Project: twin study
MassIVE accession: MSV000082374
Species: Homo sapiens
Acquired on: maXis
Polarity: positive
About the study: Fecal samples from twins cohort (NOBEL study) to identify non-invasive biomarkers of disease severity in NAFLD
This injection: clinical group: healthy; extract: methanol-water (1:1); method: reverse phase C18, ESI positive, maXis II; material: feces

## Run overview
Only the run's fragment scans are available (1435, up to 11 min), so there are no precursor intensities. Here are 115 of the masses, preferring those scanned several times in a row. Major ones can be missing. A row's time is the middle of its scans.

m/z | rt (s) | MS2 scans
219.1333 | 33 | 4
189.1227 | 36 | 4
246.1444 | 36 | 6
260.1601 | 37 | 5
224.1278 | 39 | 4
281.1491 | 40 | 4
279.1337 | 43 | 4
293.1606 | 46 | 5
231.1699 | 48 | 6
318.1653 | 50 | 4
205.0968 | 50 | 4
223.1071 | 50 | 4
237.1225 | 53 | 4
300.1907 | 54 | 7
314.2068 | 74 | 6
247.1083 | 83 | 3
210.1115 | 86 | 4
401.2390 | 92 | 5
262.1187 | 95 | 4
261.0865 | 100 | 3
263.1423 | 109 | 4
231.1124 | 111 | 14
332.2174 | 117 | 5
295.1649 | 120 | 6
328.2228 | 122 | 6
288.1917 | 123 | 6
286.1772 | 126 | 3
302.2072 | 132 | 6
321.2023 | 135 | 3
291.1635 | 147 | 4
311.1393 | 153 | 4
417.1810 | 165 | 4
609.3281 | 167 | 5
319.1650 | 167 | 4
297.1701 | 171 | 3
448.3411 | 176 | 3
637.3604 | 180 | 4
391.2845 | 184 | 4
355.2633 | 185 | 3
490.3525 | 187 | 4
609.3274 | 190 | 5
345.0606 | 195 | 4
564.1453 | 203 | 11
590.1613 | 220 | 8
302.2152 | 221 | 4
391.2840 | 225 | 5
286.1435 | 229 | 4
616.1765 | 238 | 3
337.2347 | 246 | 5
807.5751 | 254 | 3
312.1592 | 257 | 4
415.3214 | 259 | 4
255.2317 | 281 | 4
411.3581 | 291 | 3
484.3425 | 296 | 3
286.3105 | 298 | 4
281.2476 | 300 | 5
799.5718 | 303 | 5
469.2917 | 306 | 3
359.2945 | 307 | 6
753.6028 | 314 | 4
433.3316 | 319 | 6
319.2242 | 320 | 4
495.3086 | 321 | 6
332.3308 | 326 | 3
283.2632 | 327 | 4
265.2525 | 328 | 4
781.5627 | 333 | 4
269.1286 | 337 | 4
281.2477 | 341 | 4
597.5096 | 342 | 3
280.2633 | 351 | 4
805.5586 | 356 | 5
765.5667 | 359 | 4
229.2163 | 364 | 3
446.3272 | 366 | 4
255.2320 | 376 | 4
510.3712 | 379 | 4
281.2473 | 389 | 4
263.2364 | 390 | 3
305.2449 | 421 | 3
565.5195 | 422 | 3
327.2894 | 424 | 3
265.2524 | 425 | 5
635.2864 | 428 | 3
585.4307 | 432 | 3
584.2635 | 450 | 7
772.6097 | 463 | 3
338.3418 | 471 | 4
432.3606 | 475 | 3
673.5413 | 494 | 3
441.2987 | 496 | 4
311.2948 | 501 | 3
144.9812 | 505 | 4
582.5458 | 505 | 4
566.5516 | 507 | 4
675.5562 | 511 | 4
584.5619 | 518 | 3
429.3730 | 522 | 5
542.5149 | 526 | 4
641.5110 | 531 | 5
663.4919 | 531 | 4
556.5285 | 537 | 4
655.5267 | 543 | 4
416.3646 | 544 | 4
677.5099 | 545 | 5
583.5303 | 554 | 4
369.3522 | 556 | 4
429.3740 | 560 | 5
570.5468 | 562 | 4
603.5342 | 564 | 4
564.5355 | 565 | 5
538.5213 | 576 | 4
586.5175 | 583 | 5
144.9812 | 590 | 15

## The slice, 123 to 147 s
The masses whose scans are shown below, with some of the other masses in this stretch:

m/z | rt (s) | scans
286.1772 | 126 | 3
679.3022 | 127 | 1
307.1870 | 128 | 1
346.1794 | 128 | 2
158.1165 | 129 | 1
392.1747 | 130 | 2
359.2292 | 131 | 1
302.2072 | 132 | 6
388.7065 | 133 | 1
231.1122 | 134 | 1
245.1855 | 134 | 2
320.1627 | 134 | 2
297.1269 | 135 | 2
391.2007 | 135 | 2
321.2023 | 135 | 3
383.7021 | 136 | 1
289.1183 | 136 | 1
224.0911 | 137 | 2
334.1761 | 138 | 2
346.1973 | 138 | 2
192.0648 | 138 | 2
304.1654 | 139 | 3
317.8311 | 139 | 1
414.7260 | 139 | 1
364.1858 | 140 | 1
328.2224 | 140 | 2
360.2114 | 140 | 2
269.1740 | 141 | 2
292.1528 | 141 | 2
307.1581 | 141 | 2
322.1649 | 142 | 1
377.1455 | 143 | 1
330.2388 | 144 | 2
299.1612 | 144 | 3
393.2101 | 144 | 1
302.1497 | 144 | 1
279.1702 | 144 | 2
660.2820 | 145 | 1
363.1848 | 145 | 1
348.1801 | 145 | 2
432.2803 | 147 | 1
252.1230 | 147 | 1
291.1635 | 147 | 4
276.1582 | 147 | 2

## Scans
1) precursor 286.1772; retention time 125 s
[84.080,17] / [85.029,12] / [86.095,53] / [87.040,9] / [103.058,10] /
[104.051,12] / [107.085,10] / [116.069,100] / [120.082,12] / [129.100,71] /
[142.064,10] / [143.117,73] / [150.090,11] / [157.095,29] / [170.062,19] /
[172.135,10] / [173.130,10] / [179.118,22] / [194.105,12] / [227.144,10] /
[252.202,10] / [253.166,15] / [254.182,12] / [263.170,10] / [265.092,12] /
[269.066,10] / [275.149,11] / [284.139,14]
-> Best ion formula, uncertain: C13H24N3O4+. A better scan would help confirm this.

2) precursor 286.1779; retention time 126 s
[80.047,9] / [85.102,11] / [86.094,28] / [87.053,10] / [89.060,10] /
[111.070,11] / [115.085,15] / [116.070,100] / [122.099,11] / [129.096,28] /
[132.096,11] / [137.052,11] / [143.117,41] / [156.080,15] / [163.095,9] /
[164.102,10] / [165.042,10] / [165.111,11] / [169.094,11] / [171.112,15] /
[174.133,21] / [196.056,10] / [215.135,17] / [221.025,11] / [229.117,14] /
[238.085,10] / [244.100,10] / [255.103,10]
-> Low-mass fragments fit 156.080 C11H10N+, 116.070 C5H10NO2+, 89.060 C4H9O2+. No formula scored well. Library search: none.

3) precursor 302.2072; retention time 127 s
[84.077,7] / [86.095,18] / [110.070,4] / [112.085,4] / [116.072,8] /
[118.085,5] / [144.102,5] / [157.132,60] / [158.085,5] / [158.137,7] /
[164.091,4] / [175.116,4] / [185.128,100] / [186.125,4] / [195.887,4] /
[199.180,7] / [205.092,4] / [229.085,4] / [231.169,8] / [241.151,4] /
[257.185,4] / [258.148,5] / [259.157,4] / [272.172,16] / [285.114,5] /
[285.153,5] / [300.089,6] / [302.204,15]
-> C14H28N3O4+; most likely C14H27N3O4 as [M+H]+. No structure assigned.
Structure candidates for C14H27N3O4 [M+H]+, most likely first:
0.07 Ala-Ile-Val, CCC(C)C(NC(=O)C(C)N)C(=O)NC(C(=O)O)C(C)C
0.05 Ala-Leu-Val, CC(C)CC(NC(=O)C(C)N)C(=O)NC(C(=O)O)C(C)C
0.88 something else
Peaks:
m/z 86.095 C5H12N+
m/z 118.085 C5H12NO2+
m/z 144.102 C7H14NO2+
m/z 157.132 C8H17N2O+
m/z 185.128 C9H17N2O2+
m/z 199.180 C11H23N2O+
m/z 231.169 C11H23N2O3+
m/z 257.185 C13H25N2O3+
m/z 302.204 C14H28N3O4+ (precursor)

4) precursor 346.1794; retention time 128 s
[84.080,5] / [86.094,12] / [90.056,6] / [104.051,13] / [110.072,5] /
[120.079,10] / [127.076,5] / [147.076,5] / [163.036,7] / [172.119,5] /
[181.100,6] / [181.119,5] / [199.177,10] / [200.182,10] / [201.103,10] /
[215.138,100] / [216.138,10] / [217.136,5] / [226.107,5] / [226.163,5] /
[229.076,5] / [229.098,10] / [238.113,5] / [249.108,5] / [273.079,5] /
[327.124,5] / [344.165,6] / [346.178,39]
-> Best ion formula, uncertain: C15H28N3O4S+.
Structure candidates for C15H27N3O4S [M+H]+, most likely first:
0.22 Met-Pro-Val, CSCCC(N)C(=O)N1CCCC1C(=O)NC(C(=O)O)C(C)C
0.04 CCCC(NC(=O)C1CCCN1C(=O)C(N)CCSC)C(=O)O (in silico)
0.74 something else
Peaks:
m/z 84.080 C5H10N+
m/z 110.072 C5H8N3+
m/z 127.076 C7H11O2+
m/z 147.076 C5H11N2O3+
m/z 215.138 C10H19N2O3+
m/z 216.138 C14H18NO+
m/z 217.136 C10H21N2OS+
m/z 226.107 C11H16NO4+
m/z 226.163 C13H24NS+
m/z 346.178 C15H28N3O4S+ (precursor)

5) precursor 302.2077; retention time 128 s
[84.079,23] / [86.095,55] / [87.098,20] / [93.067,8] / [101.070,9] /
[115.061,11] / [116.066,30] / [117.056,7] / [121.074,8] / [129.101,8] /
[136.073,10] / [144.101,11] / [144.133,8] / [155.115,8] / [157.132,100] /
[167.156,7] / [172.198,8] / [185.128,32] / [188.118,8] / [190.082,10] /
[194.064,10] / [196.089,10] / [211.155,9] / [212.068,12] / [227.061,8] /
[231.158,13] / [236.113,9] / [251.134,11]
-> Ion formula C14H28N3O4+; adduct and structure open. A better scan would help confirm this. Much of the strong signal is not assigned to this ion.

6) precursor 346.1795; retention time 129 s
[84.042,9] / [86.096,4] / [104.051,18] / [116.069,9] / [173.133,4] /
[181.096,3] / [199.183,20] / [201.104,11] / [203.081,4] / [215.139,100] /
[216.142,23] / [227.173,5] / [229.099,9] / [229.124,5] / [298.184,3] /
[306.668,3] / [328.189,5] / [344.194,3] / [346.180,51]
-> Best ion formula, uncertain: C15H28N3O4S+.
Structure candidates for C15H27N3O4S [M+H]+, most likely first:
0.32 Met-Pro-Val, CSCCC(N)C(=O)N1CCCC1C(=O)NC(C(=O)O)C(C)C
0.03 CCCC(NC(=O)C1CCCN1C(=O)C(N)CCSC)C(=O)O (in silico)
0.65 something else
Peaks:
m/z 86.096 C5H12N+
m/z 116.069 C5H10NO2+
m/z 215.139 C10H19N2O3+
m/z 229.099 C10H17N2O2S+
m/z 229.124 C12H21O2S+
m/z 346.180 C15H28N3O4S+ (precursor)

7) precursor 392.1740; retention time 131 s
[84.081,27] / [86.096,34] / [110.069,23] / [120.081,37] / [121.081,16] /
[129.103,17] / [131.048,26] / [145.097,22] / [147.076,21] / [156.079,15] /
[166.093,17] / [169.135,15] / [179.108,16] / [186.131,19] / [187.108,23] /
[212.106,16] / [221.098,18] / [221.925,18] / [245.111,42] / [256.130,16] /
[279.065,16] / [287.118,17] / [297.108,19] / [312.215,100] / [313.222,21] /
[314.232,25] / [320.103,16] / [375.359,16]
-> Low-mass fragments fit 147.076 C5H11N2O3+, 145.097 C6H13N2O2+, 120.081 C8H10N+, 86.096 C5H12N+. No formula scored well. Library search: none.

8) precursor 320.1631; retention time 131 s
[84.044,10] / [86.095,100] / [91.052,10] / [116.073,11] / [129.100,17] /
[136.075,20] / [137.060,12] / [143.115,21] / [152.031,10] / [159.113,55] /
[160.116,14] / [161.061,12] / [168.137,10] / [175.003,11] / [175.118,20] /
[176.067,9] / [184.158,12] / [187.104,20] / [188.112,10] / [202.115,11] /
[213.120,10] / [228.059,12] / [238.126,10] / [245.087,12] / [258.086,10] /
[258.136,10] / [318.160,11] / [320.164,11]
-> Low-mass fragments fit 137.060 C8H9O2+, 136.075 C8H10NO+, 84.044 C4H6NO+. No formula scored well. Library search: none.

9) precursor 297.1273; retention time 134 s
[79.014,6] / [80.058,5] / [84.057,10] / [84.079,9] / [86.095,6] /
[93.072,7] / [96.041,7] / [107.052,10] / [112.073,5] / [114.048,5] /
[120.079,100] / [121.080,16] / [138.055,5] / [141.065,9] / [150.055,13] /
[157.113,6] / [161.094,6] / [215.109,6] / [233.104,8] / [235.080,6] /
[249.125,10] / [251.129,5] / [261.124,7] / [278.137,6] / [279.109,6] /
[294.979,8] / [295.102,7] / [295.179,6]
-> Best ion formula, uncertain: C14H21N2O3S+.

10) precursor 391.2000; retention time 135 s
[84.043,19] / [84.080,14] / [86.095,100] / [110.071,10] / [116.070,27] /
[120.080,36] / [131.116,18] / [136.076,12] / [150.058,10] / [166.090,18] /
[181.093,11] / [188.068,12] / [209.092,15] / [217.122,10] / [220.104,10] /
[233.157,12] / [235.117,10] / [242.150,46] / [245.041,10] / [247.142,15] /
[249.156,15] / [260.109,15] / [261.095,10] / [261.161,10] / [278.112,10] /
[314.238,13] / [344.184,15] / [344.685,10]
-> Low-mass fragments fit 136.076 C8H10NO+, 120.080 C8H10N+, 116.070 C5H10NO2+, 86.095 C5H12N+, 84.080 C5H10N+. No formula scored well. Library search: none.

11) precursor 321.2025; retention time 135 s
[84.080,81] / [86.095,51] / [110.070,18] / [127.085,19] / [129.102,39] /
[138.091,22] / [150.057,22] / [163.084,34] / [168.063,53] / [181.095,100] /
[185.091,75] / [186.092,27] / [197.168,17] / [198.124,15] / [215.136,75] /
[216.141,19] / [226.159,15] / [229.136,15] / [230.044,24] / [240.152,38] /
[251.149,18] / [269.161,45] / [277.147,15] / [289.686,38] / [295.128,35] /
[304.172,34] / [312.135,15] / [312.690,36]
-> Low-mass fragments fit 129.102 C6H13N2O+, 84.080 C5H10N+. No formula scored well. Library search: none.

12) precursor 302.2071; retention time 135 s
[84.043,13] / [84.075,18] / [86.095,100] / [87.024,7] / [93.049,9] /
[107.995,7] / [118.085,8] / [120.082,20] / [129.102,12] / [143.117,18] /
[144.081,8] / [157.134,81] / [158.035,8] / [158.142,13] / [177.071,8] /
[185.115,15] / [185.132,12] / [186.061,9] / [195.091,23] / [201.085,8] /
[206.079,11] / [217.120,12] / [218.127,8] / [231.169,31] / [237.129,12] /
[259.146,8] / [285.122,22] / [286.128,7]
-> C14H28N3O4+; most likely C14H27N3O4 as [M+H]+. No structure assigned.

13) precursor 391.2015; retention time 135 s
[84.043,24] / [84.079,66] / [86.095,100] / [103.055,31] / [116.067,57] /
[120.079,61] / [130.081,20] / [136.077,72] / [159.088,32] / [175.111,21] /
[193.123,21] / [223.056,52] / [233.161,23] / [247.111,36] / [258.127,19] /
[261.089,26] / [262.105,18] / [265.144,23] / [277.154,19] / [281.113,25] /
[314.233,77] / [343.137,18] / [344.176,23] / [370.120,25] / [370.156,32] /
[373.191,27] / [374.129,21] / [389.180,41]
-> Low-mass fragments fit 84.043 C4H6NO+. No formula scored well. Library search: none.

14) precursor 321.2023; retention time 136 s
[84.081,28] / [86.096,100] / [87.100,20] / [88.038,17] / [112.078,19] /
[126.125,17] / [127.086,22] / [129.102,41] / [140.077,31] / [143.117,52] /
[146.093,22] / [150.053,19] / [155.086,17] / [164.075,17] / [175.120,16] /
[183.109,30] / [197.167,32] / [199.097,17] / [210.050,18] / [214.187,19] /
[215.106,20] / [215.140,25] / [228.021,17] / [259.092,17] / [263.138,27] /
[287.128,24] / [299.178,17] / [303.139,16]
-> Low-mass fragments fit 129.102 C6H13N2O+, 86.096 C5H12N+, 84.081 C5H10N+. No formula scored well. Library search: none.

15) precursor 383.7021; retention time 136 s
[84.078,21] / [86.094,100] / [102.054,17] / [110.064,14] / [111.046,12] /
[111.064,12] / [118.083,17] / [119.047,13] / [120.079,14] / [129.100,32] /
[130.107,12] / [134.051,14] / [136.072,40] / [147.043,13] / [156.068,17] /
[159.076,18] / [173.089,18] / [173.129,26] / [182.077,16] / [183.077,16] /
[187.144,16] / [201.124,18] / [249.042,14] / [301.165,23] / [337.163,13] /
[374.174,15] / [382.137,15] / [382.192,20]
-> Low-mass fragments fit 159.076 C6H11N2O3+, 102.054 C4H8NO2+. No formula scored well. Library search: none.

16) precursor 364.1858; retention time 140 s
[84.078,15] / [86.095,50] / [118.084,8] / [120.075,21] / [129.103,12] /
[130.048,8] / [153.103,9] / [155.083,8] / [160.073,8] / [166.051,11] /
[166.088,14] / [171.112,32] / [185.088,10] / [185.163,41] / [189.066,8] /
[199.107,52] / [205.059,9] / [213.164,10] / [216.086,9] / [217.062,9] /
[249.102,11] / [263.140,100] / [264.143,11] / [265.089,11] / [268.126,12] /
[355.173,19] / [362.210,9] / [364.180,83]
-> Low-mass fragments fit 171.112 C8H15N2O2+. No formula scored well. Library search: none.

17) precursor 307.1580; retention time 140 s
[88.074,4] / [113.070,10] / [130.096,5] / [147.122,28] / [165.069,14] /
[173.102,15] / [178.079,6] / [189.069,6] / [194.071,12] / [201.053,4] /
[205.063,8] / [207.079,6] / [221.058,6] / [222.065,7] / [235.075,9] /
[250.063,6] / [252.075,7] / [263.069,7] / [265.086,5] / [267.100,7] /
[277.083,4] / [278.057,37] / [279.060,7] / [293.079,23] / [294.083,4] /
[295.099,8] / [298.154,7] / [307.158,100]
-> Reads as metal adduct ion.

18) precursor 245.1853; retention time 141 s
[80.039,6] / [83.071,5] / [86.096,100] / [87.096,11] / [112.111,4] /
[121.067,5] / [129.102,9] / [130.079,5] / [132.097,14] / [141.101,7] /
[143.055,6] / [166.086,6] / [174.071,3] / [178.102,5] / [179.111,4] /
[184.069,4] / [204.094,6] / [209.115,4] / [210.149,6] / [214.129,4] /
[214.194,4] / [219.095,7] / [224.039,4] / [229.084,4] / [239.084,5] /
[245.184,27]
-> C12H25N2O3+; most likely C12H24N2O3 as [M+H]+. No structure assigned.
Structure candidates for C12H24N2O3 [M+H]+, most likely first:
0.14 Leucylleucine, CC(C)CC(N)C(=O)NC(CC(C)C)C(=O)O
0.07 H-Leu-Ile-OH, CCC(C)C(NC(=O)C(N)CC(C)C)C(=O)O
0.03 H-Ile-Leu-OH, CCC(C)C(N)C(=O)NC(CC(C)C)C(=O)O
0.76 something else
Peaks:
m/z 86.096 C5H12N+
m/z 112.111 C7H14N+
m/z 129.102 C6H13N2O+
m/z 141.101 C7H13N2O+
m/z 245.184 C12H25N2O3+ (precursor)

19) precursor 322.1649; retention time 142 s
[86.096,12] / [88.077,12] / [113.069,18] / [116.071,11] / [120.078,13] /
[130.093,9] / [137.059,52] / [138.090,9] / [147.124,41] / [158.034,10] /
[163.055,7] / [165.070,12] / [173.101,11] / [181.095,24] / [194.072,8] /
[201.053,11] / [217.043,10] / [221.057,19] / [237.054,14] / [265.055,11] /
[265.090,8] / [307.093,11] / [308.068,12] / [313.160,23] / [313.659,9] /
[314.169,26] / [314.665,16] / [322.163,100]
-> Best ion formula, uncertain: C17H24NO5+.

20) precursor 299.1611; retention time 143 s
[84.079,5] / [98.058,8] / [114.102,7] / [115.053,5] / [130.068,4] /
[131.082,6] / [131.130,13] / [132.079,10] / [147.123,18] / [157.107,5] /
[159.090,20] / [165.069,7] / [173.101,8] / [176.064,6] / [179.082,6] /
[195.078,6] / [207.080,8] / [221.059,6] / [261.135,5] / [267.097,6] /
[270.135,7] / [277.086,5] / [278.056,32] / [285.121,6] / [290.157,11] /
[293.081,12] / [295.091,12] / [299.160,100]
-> Low-mass fragments fit 157.107 C6H13N4O+, 147.123 C5H15N4O+, 115.053 C9H7+, 114.102 C5H12N3+. No formula scored well. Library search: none.

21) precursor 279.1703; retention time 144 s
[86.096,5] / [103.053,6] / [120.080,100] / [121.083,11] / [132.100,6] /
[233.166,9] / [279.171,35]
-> Ion formula C15H23N2O3+; adduct and structure open. Likely class: Carboxylic acids and derivatives.
Peaks:
m/z 86.096 C5H12N+
m/z 120.080 C8H10N+
m/z 279.171 C15H23N2O3+ (precursor)

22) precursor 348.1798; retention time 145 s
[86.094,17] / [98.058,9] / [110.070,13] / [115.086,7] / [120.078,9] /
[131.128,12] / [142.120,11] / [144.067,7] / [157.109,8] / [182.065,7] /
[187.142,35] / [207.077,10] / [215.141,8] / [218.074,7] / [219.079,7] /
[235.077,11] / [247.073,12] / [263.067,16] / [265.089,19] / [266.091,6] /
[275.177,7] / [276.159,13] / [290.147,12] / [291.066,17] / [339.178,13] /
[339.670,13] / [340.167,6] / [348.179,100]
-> Low-mass fragments fit 131.128 C5H15N4+, 115.086 C5H11N2O+. No formula scored well. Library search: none.

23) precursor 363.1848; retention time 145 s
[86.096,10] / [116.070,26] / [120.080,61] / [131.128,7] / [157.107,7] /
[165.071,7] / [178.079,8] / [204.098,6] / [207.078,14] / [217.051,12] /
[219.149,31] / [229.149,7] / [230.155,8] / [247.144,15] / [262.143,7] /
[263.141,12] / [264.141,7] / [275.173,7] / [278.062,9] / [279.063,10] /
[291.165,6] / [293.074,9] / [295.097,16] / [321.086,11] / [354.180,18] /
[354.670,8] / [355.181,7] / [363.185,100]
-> Low-mass fragments fit 120.080 C8H10N+, 116.070 C5H10NO2+, 86.096 C5H12N+. No formula scored well. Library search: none.

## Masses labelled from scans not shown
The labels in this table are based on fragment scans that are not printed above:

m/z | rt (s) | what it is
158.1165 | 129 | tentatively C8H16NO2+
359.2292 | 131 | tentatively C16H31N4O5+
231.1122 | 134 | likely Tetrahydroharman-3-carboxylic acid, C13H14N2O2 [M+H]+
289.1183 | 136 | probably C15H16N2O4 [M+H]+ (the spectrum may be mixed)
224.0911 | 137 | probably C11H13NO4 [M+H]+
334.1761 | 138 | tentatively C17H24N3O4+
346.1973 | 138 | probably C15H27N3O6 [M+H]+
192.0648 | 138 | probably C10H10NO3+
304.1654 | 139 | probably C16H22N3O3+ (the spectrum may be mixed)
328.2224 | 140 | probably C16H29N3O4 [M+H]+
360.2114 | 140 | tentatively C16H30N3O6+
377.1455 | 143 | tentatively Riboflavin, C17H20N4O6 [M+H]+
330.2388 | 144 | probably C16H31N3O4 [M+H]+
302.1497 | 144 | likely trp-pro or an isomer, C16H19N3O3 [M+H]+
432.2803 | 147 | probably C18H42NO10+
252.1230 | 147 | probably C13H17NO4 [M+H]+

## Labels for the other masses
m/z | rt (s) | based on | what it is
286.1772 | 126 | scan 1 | tentatively C13H24N3O4+
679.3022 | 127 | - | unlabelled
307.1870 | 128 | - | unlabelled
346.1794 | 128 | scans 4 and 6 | tentatively C15H28N3O4S+
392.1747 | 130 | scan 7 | unlabelled
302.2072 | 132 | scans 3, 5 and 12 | probably C14H27N3O4 [M+H]+
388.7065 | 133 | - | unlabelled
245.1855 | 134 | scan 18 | probably C12H24N2O3 [M+H]+
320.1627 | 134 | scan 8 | unlabelled
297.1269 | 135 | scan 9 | tentatively C14H21N2O3S+
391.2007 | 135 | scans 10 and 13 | unlabelled
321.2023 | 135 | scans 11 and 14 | unlabelled
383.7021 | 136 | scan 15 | unlabelled
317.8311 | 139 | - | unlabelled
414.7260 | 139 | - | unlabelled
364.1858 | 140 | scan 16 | unlabelled
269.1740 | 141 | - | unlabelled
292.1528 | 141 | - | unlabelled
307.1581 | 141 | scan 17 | probably a metal adduct ion
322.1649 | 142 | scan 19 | tentatively C17H24NO5+
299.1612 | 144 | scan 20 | unlabelled
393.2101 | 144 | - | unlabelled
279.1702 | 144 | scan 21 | C15H23N2O3+
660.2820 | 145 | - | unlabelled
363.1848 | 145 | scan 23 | unlabelled
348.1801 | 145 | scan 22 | unlabelled
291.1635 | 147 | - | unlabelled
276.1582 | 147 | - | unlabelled